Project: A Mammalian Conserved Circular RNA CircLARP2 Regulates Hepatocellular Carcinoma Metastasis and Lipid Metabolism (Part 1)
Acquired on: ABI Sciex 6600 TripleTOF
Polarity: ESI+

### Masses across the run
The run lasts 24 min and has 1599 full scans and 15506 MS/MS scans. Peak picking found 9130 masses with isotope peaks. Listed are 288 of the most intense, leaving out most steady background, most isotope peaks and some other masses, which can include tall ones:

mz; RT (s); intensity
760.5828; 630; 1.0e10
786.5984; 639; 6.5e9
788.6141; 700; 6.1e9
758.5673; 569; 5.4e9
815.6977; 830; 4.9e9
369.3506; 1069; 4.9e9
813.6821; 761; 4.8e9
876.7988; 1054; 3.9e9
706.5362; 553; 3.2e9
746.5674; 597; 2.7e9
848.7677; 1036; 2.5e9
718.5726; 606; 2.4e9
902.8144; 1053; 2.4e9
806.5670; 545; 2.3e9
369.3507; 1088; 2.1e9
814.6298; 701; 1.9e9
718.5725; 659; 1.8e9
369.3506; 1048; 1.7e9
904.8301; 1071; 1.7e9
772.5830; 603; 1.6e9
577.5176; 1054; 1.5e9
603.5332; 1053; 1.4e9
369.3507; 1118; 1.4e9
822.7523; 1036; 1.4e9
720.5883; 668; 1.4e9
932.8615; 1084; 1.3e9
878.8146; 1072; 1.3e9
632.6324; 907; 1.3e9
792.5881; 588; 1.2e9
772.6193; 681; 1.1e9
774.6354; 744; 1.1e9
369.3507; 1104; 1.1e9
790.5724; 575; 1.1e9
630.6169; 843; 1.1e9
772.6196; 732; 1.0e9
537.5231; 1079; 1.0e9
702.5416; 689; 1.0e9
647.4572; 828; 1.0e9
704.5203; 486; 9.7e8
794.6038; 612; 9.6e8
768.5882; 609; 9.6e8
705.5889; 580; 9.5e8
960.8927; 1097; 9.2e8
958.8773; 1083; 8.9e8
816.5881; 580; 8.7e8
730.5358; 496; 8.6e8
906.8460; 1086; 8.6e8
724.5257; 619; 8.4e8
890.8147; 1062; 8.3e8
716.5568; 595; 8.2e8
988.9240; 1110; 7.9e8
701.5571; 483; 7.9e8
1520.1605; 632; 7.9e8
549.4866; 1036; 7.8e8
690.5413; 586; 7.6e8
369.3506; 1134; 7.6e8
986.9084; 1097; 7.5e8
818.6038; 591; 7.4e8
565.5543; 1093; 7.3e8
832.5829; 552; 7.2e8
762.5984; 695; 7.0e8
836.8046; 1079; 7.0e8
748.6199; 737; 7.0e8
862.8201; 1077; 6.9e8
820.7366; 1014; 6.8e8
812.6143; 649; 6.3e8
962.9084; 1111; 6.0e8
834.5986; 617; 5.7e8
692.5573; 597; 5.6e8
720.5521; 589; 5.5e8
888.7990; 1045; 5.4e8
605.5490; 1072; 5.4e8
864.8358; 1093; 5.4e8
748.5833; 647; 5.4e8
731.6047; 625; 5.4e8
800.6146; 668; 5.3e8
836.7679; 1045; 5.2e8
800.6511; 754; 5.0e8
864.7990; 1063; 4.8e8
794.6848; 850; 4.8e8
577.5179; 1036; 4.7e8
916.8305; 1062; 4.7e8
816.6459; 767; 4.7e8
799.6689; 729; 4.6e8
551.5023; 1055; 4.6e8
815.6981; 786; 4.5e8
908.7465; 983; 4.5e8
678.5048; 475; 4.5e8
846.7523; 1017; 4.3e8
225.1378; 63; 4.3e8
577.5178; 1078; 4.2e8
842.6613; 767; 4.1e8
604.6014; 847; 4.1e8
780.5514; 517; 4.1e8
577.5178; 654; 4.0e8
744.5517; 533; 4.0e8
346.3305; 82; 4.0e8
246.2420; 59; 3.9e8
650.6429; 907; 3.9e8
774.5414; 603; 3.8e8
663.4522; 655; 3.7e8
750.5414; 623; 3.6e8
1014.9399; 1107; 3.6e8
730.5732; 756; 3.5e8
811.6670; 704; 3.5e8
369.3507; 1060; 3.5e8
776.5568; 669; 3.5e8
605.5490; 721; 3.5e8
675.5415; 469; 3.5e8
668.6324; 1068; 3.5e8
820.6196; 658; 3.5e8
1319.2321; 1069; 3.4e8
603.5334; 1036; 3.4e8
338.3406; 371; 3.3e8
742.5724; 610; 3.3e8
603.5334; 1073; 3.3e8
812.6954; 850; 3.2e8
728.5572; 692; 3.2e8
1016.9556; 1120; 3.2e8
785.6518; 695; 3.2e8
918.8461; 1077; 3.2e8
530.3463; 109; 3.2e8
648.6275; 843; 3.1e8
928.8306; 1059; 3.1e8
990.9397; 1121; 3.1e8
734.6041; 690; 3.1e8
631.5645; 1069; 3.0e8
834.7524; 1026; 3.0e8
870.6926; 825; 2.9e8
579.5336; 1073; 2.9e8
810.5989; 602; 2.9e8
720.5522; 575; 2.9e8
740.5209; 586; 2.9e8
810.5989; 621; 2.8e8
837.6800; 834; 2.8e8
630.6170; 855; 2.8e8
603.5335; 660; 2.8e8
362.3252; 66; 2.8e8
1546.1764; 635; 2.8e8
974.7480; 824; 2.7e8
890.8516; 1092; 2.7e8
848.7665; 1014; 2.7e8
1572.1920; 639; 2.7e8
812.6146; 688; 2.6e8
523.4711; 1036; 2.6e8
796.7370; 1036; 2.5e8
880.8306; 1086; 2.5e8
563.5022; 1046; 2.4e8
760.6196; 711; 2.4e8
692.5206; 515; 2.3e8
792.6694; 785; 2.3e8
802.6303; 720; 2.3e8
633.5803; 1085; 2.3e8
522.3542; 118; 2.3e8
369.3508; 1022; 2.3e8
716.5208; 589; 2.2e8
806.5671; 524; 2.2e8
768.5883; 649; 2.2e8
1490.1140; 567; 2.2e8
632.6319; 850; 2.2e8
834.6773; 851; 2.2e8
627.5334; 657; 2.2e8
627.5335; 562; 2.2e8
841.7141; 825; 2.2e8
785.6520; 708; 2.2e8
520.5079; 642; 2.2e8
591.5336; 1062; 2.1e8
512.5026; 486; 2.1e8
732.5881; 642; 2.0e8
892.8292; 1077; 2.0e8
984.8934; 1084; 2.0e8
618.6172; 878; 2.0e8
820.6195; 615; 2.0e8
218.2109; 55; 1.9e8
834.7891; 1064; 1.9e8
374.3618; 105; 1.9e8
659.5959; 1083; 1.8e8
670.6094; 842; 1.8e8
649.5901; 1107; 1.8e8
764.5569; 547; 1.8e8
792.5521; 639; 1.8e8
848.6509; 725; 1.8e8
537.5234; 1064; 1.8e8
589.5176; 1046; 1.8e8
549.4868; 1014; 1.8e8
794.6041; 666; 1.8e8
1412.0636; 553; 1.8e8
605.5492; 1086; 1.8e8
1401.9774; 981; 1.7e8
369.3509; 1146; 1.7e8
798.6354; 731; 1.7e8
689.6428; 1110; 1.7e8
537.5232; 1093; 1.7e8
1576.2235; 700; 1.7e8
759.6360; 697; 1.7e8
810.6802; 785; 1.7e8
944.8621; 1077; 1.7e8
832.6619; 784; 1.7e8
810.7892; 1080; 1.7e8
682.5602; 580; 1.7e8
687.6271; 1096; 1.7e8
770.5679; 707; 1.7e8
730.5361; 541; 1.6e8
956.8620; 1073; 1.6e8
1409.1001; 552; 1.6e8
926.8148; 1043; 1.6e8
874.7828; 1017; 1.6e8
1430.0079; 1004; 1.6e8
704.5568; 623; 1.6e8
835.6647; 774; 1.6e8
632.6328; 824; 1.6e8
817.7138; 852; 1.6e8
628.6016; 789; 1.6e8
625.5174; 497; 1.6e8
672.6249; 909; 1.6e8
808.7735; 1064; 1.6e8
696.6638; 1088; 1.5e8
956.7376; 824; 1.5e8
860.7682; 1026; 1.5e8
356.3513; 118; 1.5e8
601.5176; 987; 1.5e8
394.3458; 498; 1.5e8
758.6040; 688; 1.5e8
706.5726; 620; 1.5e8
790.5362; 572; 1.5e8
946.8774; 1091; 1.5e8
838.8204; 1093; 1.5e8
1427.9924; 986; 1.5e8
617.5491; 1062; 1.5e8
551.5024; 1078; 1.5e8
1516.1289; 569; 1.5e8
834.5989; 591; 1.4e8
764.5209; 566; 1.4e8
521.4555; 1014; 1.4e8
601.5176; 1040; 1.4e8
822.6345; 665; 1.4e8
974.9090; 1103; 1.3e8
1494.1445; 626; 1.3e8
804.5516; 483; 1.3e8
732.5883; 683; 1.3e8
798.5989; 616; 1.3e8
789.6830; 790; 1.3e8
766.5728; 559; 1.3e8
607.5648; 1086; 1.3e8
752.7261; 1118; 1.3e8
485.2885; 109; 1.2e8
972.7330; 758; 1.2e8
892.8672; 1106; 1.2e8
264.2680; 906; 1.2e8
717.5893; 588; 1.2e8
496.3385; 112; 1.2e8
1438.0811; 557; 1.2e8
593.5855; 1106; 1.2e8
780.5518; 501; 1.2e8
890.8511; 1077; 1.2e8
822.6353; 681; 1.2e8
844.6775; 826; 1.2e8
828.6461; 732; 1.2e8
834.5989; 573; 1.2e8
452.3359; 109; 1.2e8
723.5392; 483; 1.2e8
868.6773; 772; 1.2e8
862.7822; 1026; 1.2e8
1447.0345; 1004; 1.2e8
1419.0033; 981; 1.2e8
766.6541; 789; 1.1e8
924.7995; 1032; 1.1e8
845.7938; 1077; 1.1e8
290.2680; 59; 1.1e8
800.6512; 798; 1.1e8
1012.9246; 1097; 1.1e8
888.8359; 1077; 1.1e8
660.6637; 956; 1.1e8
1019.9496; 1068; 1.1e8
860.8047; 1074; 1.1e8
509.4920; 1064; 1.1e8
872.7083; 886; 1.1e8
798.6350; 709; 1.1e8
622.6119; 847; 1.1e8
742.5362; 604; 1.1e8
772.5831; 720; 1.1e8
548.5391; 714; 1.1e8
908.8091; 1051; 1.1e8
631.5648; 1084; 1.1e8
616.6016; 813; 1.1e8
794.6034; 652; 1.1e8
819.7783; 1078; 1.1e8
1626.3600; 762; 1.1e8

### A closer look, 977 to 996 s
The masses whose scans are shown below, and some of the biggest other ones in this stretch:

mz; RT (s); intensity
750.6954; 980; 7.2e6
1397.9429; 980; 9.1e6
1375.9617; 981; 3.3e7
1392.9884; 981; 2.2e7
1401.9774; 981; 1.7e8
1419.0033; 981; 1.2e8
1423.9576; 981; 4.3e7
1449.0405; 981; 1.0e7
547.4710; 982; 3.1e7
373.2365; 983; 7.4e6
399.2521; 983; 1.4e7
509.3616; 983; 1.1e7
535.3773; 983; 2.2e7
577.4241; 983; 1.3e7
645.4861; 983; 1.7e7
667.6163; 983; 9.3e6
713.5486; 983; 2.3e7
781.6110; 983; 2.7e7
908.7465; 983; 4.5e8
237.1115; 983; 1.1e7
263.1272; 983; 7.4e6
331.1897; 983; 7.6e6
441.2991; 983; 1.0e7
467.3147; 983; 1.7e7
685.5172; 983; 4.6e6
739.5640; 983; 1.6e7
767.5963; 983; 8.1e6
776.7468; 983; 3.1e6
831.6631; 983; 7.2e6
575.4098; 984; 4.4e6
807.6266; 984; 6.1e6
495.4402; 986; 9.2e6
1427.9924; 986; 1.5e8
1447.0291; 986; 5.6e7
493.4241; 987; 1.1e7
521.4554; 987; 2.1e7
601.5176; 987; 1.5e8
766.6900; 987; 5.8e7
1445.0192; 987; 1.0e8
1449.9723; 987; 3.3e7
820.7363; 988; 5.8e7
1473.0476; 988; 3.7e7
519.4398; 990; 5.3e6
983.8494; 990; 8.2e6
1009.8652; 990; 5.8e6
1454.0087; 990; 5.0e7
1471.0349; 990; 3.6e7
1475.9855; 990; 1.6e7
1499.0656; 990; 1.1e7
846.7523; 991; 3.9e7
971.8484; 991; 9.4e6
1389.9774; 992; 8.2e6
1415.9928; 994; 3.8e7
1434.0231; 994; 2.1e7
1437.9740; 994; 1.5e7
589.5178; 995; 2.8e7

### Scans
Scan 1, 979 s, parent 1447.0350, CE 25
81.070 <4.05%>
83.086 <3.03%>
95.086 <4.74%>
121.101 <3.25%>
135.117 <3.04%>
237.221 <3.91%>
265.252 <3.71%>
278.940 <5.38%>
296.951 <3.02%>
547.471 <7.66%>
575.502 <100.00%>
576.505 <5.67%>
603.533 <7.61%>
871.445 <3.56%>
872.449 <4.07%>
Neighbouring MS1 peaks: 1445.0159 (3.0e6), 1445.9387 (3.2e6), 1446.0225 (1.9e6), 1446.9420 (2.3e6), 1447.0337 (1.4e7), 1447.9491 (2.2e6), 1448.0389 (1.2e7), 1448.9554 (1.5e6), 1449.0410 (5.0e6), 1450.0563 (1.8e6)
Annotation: Best ion formula, uncertain: C79H150NO17P2+. Some main peaks are unassigned, so the spectrum may be mixed.

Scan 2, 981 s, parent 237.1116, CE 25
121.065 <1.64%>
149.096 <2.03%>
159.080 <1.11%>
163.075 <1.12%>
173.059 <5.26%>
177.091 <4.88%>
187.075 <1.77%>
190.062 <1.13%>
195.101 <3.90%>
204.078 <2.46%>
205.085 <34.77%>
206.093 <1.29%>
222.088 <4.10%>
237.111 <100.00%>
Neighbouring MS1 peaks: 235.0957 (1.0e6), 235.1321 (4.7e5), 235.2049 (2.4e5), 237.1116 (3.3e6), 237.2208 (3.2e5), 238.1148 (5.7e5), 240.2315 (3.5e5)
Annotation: Composition C13H17O4+; not identified further. Estimated probability 1.00. Class: Benzopyrans.
Assigned peaks:
121.065: C8H9O+
149.096: C10H13O+ loss of C3H4O3
173.059: C11H9O2+
177.091: C11H13O2+ loss of C2H4O2
187.075: C12H11O2+
195.101: C11H15O3+ loss of C2H2O
205.085: C12H13O3+ loss of CH4O
222.088: C12H14O4+•
237.111: C13H17O4+ precursor

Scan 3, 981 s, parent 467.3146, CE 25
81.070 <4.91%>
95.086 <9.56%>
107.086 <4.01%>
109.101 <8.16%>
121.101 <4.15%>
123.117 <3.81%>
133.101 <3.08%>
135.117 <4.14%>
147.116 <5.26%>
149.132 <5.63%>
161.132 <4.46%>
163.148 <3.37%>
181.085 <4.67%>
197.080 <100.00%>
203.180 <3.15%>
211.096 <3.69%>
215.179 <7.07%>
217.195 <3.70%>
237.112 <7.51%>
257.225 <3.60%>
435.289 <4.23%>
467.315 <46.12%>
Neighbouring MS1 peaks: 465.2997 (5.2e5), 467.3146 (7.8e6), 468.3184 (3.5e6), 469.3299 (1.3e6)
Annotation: Best ion formula, uncertain: C30H43O4+. Estimated probability 0.74.
Assigned peaks:
81.070: C6H9+
95.086: C7H11+
107.086: C8H11+
109.101: C8H13+
121.101: C9H13+
135.117: C10H15+
147.116: C11H15+
149.132: C11H17+
161.132: C12H17+
181.085: C10H13O3+
197.080: C10H13O4+
215.179: C16H23+
237.112: C13H17O4+
435.289: C29H39O3+ loss of CH4O
467.315: C30H43O4+ precursor

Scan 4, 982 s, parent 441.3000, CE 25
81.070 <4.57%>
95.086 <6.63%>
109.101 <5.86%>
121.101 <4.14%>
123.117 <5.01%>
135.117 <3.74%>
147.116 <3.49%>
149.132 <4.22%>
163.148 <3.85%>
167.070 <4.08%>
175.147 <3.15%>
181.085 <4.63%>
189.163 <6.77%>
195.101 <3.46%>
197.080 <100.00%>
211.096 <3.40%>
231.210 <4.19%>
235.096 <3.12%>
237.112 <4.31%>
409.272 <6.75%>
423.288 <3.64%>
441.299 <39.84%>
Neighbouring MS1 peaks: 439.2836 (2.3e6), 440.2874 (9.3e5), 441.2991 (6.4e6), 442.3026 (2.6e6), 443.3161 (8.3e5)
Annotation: Best ion formula, uncertain: C28H41O4+. Estimated probability 0.89.
Assigned peaks:
81.070: C6H9+
95.086: C7H11+
109.101: C8H13+
121.101: C9H13+
123.117: C9H15+
149.132: C11H17+
167.070: C9H11O3+
181.085: C10H13O3+
189.163: C14H21+
197.080: C10H13O4+
231.210: C17H27+
237.112: C13H17O4+
441.299: C28H41O4+ precursor

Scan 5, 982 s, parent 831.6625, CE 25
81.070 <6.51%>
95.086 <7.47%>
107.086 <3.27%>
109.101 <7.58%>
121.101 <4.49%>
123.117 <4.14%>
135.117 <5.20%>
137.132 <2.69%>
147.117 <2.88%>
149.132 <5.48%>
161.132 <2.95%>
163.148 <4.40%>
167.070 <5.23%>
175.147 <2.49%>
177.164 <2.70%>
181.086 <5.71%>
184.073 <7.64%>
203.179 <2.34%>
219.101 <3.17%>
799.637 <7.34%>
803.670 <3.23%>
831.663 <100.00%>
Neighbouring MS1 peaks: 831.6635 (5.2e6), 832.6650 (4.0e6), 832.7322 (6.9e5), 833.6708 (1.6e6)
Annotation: Mass differences fit CO to 803.670, CH4O to 799.637. Fragments with one fitting formula: 161.132 C12H17+, 149.132 C11H17+, 147.117 C11H15+, 135.117 C10H15+, 123.117 C9H15+, 121.101 C9H13+, 109.101 C8H13+, 107.086 C8H11+, 95.086 C7H11+, 81.070 C6H9+.

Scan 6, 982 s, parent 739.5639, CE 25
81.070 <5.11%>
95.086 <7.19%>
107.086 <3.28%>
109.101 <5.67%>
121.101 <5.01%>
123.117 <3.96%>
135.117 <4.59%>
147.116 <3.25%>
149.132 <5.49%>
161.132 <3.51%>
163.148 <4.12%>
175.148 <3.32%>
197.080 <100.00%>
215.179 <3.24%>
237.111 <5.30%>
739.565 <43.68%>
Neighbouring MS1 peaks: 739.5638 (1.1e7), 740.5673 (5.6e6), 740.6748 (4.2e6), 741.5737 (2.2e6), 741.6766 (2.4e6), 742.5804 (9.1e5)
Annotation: Tentative formulas, best first: C50H75O4+ 0.69. If right, neutral C50H74O4, [M+H]+. If C50H75O4+: assigned product ions: 197.080 C10H13O4+, 163.148 C12H19+, 149.132 C11H17+, 135.117 C10H15+, 121.101 C9H13+, 109.101 C8H13+, 95.086 C7H11+, 81.070 C6H9+.

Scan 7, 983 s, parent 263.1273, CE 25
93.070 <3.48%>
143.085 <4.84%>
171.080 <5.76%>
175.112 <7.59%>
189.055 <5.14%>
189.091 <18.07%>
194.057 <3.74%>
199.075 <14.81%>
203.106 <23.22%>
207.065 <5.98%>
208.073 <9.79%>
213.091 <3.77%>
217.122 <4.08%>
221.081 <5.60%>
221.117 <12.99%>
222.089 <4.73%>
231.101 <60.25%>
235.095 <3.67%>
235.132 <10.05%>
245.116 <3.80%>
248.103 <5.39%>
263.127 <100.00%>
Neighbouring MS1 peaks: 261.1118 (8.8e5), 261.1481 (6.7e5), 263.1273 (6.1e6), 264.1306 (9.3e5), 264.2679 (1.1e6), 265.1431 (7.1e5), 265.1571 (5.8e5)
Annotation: Composition C15H19O4+; not identified further. Estimated probability 0.99.
Assigned peaks:
93.070: C7H9+
143.085: C11H11+
171.080: C12H11O+ loss of C3H8O3
175.112: C12H15O+ loss of C3H4O3
189.055: C11H9O3+ loss of C4H10O
189.091: C12H13O2+ loss of C3H6O2
199.075: C13H11O2+
203.106: C13H15O2+ loss of C2H4O2
207.065: C11H11O4+ loss of C4H8
208.073: C11H12O4+•
213.091: C14H13O2+
217.122: C14H17O2+ loss of CH2O2
221.081: C12H13O4+ loss of C3H6
221.117: C13H17O3+ loss of C2H2O
231.101: C14H15O3+ loss of CH4O
235.132: C14H19O3+ loss of CO
263.127: C15H19O4+ precursor

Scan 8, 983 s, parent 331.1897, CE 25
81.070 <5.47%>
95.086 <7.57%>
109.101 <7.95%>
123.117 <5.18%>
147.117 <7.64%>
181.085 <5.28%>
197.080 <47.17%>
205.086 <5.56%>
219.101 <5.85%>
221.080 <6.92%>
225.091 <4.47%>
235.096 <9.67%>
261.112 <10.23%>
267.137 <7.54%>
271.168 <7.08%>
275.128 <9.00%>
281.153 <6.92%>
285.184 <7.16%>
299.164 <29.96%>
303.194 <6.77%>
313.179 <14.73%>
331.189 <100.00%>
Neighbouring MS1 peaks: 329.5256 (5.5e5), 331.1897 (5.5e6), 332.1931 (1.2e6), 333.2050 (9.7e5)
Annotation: Composition C20H27O4+; not identified further. Estimated probability 0.99.
Assigned peaks:
81.070: C6H9+
95.086: C7H11+
109.101: C8H13+
123.117: C9H15+
147.117: C11H15+
181.085: C10H13O3+
197.080: C10H13O4+
205.086: C12H13O3+
219.101: C13H15O3+
221.080: C12H13O4+
235.096: C13H15O4+ loss of C7H12
261.112: C15H17O4+ loss of C5H10
267.137: C18H19O2+
271.168: C18H23O2+ loss of C2H4O2
275.128: C16H19O4+ loss of C4H8
299.164: C19H23O3+ loss of CH4O
331.189: C20H27O4+ precursor

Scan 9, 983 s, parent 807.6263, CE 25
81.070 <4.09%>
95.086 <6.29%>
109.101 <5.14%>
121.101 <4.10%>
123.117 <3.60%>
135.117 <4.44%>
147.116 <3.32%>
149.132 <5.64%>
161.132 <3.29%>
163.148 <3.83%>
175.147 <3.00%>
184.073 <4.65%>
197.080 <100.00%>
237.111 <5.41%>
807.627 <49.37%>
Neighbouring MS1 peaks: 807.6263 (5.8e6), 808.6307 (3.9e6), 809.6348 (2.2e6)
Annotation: Fragments with one fitting formula: 109.101 C8H13+, 95.086 C7H11+.

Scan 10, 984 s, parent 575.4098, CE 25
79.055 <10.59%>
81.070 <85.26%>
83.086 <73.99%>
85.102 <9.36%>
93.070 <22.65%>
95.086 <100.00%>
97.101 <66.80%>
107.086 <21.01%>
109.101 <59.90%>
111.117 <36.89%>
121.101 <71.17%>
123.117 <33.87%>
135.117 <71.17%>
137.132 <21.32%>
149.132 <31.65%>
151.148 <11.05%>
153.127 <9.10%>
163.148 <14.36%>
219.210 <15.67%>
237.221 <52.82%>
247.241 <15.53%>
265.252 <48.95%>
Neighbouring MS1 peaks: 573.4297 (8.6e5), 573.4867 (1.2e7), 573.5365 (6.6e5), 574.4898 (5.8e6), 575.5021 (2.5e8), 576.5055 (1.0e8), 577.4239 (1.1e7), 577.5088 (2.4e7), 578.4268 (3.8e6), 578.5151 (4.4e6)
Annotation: Fragments with one fitting formula: 163.148 C12H19+, 153.127 C10H17O+, 151.148 C11H19+, 149.132 C11H17+, 137.132 C10H17+, 135.117 C10H15+, 123.117 C9H15+, 121.101 C9H13+, 111.117 C8H15+, 109.101 C8H13+, 107.086 C8H11+, 97.101 C7H13+, 95.086 C7H11+, 93.070 C7H9+, 85.102 C6H13+, 83.086 C6H11+, 81.070 C6H9+, 79.055 C6H7+. Tentative formulas, best first: C38H55O4+ 0.18. The spectrum may be mixed.

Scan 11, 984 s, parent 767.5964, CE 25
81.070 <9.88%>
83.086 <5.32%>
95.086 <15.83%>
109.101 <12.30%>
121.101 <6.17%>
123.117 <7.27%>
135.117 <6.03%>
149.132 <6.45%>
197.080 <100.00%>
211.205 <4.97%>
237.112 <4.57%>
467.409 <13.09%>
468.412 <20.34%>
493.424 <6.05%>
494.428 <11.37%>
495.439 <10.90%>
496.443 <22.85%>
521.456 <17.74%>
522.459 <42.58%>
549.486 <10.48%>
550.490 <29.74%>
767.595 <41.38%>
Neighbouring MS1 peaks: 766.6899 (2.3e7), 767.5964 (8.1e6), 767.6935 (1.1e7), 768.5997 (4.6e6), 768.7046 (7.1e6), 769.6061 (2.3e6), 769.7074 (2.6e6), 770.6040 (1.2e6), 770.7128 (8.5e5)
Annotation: Fragments with one fitting formula: 149.132 C11H17+, 135.117 C10H15+, 123.117 C9H15+, 121.101 C9H13+, 109.101 C8H13+, 95.086 C7H11+, 83.086 C6H11+, 81.070 C6H9+. The spectrum may be mixed.

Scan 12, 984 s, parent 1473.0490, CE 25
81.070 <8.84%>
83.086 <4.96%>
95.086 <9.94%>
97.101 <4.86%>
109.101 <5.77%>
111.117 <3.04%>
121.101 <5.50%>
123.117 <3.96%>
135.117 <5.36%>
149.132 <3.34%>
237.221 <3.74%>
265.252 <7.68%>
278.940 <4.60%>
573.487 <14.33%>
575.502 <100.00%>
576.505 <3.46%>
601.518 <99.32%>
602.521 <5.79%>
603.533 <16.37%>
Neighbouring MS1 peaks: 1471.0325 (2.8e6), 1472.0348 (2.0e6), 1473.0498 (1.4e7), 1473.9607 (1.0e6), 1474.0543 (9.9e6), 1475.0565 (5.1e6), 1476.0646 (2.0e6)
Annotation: Best ion formula, uncertain: C81H152NO17P2+. This ion alone may not settle the call. Some main peaks are unassigned, so the spectrum may be mixed.

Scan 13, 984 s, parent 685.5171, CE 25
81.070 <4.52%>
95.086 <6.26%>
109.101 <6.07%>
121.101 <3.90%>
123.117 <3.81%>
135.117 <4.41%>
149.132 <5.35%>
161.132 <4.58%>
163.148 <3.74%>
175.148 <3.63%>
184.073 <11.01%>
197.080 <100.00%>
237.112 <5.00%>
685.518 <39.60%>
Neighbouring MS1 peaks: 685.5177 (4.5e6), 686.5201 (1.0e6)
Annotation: Tentative formulas, best first: C46H69O4+ 0.76. If right, neutral C46H68O4, [M+H]+. If C46H69O4+: assigned product ions: 237.112 C13H17O4+, 197.080 C10H13O4+, 161.132 C12H17+, 149.132 C11H17+, 135.117 C10H15+, 109.101 C8H13+, 95.086 C7H11+, 81.070 C6H9+.

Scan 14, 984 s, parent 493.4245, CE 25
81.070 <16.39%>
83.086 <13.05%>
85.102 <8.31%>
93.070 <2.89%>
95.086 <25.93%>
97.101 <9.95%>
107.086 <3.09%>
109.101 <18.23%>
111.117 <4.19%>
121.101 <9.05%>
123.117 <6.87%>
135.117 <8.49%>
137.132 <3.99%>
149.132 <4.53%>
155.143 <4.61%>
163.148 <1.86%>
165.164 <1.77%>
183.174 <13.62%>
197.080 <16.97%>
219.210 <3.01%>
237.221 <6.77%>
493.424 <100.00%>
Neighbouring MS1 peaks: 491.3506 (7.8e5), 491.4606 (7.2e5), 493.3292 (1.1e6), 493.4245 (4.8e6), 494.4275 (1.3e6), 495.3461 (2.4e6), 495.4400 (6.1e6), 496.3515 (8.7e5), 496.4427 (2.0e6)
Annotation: Composition C31H57O4+; not identified further. Estimated probability 0.99. Class: Glycerolipids.
Assigned peaks:
81.070: C6H9+
83.086: C6H11+
85.102: C6H13+
93.070: C7H9+
95.086: C7H11+
97.101: C7H13+
107.086: C8H11+
109.101: C8H13+
111.117: C8H15+
121.101: C9H13+
123.117: C9H15+
135.117: C10H15+
137.132: C10H17+
149.132: C11H17+
155.143: C10H19O+
163.148: C12H19+
165.164: C12H21+
183.174: C12H23O+
197.080: C10H13O4+
219.210: C16H27+
237.221: C16H29O+
493.424: C31H57O4+ precursor

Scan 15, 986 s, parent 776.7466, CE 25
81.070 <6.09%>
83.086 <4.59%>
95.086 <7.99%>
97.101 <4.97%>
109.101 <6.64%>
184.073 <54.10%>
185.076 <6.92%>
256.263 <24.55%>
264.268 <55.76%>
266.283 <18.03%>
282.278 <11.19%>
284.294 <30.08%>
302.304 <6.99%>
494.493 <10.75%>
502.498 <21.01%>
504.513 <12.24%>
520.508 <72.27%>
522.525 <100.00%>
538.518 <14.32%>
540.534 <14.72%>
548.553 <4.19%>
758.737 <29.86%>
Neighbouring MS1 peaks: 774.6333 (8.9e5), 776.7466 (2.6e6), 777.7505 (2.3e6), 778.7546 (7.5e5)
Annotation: Mass differences fit H2O to 758.737. Fragments with one fitting formula: 109.101 C8H13+, 95.086 C7H11+, 81.070 C6H9+.

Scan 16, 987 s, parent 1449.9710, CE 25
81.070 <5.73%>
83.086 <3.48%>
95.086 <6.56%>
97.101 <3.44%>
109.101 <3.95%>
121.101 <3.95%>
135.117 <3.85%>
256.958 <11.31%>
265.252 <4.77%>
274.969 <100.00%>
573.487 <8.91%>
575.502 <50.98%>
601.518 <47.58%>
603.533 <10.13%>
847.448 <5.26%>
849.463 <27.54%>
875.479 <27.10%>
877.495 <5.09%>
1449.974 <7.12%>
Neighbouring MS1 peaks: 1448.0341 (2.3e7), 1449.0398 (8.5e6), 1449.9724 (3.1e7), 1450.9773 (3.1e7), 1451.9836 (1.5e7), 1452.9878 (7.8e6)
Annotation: Best ion formula, uncertain: C79H144NaO17P2+. Some main peaks are unassigned, so the spectrum may be mixed.

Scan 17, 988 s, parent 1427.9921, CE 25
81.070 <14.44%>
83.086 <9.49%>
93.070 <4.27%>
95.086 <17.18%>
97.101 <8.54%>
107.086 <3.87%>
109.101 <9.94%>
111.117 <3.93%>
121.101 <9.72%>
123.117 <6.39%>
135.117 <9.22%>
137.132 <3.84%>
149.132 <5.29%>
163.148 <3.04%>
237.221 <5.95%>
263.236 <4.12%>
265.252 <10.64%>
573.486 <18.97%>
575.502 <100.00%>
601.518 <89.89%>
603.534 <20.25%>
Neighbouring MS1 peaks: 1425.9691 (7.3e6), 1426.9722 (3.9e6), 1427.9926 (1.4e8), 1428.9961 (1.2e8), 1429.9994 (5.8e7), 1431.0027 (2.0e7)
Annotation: Comes out with scan 16, and together they fit one molecule, C79H144O17P2, as [M+Na]+ there and [M+H]+ here. That would make the ion C79H145O17P2+.

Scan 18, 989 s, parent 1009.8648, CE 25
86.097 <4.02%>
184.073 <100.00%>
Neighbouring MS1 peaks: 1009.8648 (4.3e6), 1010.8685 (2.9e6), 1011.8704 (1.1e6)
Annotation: Best ion formula, uncertain: C60H118N2O7P+. Estimated probability 0.83.
Assigned peaks:
86.097: C5H12N+
184.073: C5H15NO4P+

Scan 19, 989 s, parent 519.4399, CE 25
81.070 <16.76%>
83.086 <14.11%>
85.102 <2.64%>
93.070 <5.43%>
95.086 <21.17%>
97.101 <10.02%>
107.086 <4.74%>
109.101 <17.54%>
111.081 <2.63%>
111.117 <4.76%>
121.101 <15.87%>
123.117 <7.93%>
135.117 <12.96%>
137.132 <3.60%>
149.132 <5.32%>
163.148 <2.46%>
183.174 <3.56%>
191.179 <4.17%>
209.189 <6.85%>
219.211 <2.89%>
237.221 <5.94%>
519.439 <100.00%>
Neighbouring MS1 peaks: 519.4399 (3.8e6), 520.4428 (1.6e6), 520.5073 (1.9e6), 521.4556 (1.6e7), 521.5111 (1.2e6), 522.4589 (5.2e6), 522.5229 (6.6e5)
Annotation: Composition C33H59O4+; not identified further. Estimated probability 0.96.
Assigned peaks:
81.070: C6H9+
83.086: C6H11+
85.102: C6H13+
93.070: C7H9+
95.086: C7H11+
97.101: C7H13+
107.086: C8H11+
109.101: C8H13+
111.081: C7H11O+
111.117: C8H15+
121.101: C9H13+
123.117: C9H15+
135.117: C10H15+
137.132: C10H17+
149.132: C11H17+
163.148: C12H19+
183.174: C12H23O+
191.179: C14H23+
209.189: C14H25O+
219.211: C16H27+
237.221: C16H29O+
519.439: C33H59O4+ precursor

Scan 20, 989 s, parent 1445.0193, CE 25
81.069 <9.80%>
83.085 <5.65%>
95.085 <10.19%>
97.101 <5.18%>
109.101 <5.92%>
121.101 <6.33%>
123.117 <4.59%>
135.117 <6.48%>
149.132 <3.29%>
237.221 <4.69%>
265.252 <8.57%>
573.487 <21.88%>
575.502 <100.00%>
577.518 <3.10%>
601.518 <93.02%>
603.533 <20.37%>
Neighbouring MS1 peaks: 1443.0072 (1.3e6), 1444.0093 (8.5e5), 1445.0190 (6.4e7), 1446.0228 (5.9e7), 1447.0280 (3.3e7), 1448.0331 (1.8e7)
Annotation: Appears at about the same time as scan 16, and the two masses fit one molecule, C79H144O17P2, as [M+Na]+ there and [M+NH4]+ here. The ion is then C79H148NO17P2+.

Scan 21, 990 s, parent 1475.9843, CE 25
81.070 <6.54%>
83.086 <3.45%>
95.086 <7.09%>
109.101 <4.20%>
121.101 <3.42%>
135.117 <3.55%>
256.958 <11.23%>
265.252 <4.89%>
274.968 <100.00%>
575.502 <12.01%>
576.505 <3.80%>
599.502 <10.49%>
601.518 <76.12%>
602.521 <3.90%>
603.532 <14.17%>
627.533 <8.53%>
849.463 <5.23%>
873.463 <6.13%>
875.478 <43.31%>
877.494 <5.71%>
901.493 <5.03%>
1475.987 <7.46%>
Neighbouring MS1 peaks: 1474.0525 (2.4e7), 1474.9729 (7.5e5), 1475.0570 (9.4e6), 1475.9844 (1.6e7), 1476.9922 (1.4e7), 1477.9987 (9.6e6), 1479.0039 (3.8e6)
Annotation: Composition C81H146NaO17P2+; not identified further. This ion alone may not settle the call. Some main peaks are unassigned, so the spectrum may be mixed.

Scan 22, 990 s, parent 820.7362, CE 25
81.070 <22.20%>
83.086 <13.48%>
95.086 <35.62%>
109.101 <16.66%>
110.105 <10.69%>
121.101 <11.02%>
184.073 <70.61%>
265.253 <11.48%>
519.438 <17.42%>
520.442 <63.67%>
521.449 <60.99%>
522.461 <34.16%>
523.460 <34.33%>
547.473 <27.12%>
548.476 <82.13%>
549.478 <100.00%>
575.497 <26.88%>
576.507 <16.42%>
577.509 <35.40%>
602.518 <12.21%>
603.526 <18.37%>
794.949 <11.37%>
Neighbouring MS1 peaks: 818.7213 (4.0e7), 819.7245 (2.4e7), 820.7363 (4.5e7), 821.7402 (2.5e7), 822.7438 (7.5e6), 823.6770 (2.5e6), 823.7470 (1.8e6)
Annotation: Fragments with one fitting formula: 121.101 C9H13+, 109.101 C8H13+, 95.086 C7H11+, 83.086 C6H11+, 81.070 C6H9+.

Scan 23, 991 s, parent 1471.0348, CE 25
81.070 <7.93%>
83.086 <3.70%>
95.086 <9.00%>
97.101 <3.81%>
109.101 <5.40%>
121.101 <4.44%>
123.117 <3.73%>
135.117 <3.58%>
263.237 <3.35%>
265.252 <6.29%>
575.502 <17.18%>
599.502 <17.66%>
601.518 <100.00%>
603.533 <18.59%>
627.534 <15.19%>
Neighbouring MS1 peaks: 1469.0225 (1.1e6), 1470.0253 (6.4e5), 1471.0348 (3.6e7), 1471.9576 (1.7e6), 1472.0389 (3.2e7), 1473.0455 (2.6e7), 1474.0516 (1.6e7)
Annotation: Comes out with scan 21, and together they fit one molecule, C81H146O17P2, as [M+Na]+ there and [M+NH4]+ here. That would make the ion C81H150NO17P2+.

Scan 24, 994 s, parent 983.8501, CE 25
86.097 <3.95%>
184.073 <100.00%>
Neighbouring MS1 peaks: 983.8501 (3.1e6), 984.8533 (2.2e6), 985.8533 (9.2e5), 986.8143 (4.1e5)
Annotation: [M+H]+ of C58H115N2O7P; a weak lead is CCCCCCCCCCCC=CC(OC(=O)CCCCCCCCCCCCCCCC)C(COP(=O)([O-])OCC[N+](C)(C)C)NC(=O)CCCCCCCCCCCCCCCCCCC or something close to it. Estimated probability 0.51.
Assigned peaks:
184.073: C5H15NO4P+

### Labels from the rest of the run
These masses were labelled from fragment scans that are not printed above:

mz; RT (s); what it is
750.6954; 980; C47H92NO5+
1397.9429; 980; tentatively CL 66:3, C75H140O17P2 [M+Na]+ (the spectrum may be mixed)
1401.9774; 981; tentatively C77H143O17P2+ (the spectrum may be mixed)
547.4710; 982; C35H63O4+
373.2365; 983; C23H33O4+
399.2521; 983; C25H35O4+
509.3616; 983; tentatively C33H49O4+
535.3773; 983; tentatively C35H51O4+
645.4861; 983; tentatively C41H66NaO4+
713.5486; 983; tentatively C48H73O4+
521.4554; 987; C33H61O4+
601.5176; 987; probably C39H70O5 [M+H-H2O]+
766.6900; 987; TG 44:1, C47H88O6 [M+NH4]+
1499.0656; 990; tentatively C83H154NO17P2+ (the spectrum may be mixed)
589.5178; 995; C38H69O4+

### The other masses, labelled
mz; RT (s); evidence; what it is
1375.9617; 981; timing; probably [M+H]+ of the molecule that gives 1397.9429 (tentatively CL 66:3)
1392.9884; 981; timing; probably [M+NH4]+ of the molecule that gives 1397.9429 (tentatively CL 66:3)
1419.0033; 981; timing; probably [M+NH4]+ of the molecule that gives 1401.9774 (tentatively C77H142O17P2)
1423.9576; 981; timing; probably [M+Na]+ of the molecule that gives 1401.9774 (tentatively C77H142O17P2)
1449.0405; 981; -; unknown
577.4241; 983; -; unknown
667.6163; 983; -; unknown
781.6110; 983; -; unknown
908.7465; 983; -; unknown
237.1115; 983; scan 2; C13H17O4+
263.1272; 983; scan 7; C15H19O4+
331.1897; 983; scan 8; C20H27O4+
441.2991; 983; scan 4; tentatively C28H41O4+
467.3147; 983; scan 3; tentatively C30H43O4+
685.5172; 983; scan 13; unknown
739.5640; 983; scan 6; unknown
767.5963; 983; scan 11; unknown
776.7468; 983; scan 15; unknown
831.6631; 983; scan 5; unknown
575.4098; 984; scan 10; unknown
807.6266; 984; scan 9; unknown
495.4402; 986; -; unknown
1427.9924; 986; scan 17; probably C79H145O17P2+ (the spectrum may be mixed), which with 1449.9723 and 1445.0192 fits [M+H]+ of C79H144O17P2
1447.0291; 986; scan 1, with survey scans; probably an isotope peak of 1445.0192, and not the ion that its scan alone suggests
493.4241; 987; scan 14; C31H57O4+
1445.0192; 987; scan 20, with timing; probably [M+NH4]+ of the molecule that gives 1427.9924 (C79H144O17P2)
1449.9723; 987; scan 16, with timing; probably [M+Na]+ of the molecule that gives 1427.9924 (C79H144O17P2)
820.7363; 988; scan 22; unknown
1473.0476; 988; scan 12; tentatively C81H152NO17P2+ (the spectrum may be mixed)
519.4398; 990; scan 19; C33H59O4+
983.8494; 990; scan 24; tentatively CCCCCCCCCCCC=CC(OC(=O)CCCCCCCCCCCCCCCC)C(COP(=O)([O-])OCC[N+](C)(C)C)NC(=O)CCCCCCCCCCCCCCCCCCC or an isomer, C58H115N2O7P [M+H]+
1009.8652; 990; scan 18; tentatively C60H118N2O7P+
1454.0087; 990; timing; probably [M+H]+ of the molecule that gives 1471.0349 (C81H146O17P2)
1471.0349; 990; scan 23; probably C81H150NO17P2+ (the spectrum may be mixed), which with 1454.0087 and 1475.9855 fits [M+NH4]+ of C81H146O17P2
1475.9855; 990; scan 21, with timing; probably [M+Na]+ of the molecule that gives 1471.0349 (C81H146O17P2)
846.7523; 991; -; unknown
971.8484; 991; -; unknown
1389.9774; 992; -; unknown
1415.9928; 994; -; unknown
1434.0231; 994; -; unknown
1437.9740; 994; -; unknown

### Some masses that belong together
- At 980 s, 3 masses probably come from one molecule, tentatively CL 66:3 (C75H140O17P2): 1397.9429 [M+Na]+, 1375.9617 [M+H]+ and 1392.9884 [M+NH4]+.
- At 981 s, 3 masses probably come from one molecule, C77H142O17P2: 1401.9774 [M+H]+, 1423.9576 [M+Na]+ and 1419.0033 [M+NH4]+.
- At 986 s, 3 masses probably come from one molecule, C79H144O17P2: 1427.9924 [M+H]+, 1449.9723 [M+Na]+ and 1445.0192 [M+NH4]+.
- At 990 s, 3 masses probably come from one molecule, C81H146O17P2: 1471.0349 [M+NH4]+, 1454.0087 [M+H]+ and 1475.9855 [M+Na]+.